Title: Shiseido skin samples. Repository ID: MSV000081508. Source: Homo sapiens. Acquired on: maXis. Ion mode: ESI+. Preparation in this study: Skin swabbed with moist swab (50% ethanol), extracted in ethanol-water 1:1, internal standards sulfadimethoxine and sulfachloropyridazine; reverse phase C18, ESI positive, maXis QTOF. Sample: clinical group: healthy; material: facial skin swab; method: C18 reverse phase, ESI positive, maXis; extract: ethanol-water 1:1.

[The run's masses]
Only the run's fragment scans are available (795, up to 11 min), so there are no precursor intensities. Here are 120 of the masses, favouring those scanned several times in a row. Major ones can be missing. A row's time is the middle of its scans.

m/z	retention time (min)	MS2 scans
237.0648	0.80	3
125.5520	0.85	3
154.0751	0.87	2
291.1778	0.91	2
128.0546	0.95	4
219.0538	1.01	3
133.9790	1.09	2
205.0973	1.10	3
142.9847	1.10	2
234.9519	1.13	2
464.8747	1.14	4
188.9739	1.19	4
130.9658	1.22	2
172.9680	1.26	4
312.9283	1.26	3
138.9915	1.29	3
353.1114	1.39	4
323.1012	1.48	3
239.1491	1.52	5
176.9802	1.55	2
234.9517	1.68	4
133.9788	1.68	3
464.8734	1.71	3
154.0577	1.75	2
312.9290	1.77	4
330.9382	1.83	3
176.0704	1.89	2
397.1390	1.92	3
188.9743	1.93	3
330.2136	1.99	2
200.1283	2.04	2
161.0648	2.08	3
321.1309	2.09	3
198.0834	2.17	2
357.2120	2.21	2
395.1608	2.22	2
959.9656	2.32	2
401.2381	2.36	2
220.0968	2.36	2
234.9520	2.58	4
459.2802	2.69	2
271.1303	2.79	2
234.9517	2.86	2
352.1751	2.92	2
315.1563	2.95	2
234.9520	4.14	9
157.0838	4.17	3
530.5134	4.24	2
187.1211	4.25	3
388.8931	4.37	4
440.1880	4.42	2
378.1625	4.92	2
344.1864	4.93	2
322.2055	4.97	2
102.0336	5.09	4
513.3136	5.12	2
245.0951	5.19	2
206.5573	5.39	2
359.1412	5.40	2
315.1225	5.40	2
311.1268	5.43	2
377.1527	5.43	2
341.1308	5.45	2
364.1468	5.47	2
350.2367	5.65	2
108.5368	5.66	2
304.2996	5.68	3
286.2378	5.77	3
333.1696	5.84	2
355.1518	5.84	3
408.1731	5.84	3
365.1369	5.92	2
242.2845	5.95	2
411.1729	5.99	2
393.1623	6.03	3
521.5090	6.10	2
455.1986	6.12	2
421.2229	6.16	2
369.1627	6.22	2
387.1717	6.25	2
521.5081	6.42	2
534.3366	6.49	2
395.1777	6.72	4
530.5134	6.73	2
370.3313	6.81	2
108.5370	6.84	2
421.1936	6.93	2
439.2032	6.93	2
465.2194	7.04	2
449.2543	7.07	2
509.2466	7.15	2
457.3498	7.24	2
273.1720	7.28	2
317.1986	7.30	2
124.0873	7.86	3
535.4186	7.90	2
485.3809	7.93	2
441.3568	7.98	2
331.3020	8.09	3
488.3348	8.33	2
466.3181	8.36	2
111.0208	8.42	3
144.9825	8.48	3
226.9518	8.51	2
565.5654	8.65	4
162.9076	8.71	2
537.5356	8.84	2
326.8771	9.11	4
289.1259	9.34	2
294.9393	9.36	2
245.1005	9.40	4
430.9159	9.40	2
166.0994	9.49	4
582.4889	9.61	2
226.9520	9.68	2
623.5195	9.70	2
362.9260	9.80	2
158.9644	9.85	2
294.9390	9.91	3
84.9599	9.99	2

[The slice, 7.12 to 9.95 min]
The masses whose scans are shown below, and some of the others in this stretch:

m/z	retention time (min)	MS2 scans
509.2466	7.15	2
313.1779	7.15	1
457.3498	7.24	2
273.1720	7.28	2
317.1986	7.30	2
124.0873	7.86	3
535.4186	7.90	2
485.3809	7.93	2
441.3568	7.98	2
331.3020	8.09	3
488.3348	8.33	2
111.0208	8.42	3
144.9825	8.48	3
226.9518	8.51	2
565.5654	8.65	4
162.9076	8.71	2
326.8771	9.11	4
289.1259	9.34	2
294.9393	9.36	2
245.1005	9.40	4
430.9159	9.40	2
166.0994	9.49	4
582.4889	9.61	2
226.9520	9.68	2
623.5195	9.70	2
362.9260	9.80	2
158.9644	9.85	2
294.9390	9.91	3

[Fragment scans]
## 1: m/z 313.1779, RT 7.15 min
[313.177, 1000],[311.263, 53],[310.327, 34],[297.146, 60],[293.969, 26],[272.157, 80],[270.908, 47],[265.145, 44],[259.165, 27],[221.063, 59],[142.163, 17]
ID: Best ion formula, uncertain: C18H26NaO3+. This ion alone may not settle the call.

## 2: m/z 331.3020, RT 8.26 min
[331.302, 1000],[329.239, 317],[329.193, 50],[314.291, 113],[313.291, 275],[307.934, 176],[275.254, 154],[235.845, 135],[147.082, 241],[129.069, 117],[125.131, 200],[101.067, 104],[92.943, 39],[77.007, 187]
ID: Losses from the precursor: H2O to 313.291. No confident formula. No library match.

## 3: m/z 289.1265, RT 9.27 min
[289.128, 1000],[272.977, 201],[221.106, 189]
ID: Best ion formula, uncertain: C14H17N4O3+. A better scan would help confirm this.

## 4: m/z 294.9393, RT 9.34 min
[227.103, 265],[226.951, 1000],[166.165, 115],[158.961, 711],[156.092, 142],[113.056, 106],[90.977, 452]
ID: Reads as salt cluster ion.

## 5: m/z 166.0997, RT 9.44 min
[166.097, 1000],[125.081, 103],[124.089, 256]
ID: Best ion formula, uncertain: C8H12N3O+. A better scan would help confirm this.

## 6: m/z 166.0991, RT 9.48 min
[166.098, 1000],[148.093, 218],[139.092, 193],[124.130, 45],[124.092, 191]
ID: Best ion formula, uncertain: C8H12N3O+. A better scan would help confirm this.

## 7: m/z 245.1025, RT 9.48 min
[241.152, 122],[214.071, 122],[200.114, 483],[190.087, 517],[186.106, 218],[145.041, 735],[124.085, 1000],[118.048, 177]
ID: Ranked ion formulas (unconfirmed): C12H13N4O2+ 0.23. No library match.

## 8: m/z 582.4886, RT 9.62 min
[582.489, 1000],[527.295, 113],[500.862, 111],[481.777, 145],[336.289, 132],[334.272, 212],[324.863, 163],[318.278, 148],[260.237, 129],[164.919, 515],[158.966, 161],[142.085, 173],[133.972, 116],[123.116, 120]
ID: No confident formula. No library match.

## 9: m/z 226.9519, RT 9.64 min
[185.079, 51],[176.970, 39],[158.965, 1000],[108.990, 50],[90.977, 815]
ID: Reads as salt cluster ion. A better scan would help confirm this.

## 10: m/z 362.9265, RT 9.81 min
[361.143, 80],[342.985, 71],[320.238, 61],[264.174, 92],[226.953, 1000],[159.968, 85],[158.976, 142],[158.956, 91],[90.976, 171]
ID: Reads as salt cluster ion. A better scan would help confirm this.

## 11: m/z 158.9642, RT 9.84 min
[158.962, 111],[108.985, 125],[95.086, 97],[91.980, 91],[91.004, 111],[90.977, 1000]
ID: Reads as salt cluster ion.

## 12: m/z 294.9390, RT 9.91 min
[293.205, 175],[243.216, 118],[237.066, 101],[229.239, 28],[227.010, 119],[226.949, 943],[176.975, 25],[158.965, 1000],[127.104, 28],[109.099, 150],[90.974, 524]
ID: Reads as salt cluster ion.

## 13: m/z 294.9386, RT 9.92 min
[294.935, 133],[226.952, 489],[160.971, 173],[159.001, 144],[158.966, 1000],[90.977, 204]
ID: Reads as salt cluster ion. A better scan would help confirm this.

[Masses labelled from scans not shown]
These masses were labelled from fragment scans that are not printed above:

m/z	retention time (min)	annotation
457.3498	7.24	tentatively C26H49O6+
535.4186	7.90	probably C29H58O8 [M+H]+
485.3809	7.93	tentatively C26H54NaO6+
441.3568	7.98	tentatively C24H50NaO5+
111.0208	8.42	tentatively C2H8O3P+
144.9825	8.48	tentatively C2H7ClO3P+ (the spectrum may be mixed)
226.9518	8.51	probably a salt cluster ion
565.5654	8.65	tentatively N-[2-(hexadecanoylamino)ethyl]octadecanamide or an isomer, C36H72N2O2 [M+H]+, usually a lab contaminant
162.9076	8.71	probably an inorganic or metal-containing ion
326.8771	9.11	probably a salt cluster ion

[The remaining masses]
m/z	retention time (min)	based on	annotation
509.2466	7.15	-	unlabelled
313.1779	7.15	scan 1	tentatively C18H26NaO3+
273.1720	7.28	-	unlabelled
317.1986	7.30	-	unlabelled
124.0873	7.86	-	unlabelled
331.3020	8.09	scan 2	unlabelled
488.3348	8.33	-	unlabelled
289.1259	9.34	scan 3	tentatively C14H17N4O3+
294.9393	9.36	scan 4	probably a salt cluster ion
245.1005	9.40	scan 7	unlabelled
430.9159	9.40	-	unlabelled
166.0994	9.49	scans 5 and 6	tentatively C8H12N3O+
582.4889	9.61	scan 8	unlabelled
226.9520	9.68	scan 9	probably a salt cluster ion
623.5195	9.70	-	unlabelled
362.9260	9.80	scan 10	probably a salt cluster ion
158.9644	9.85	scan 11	probably a salt cluster ion
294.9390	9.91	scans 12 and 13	probably a salt cluster ion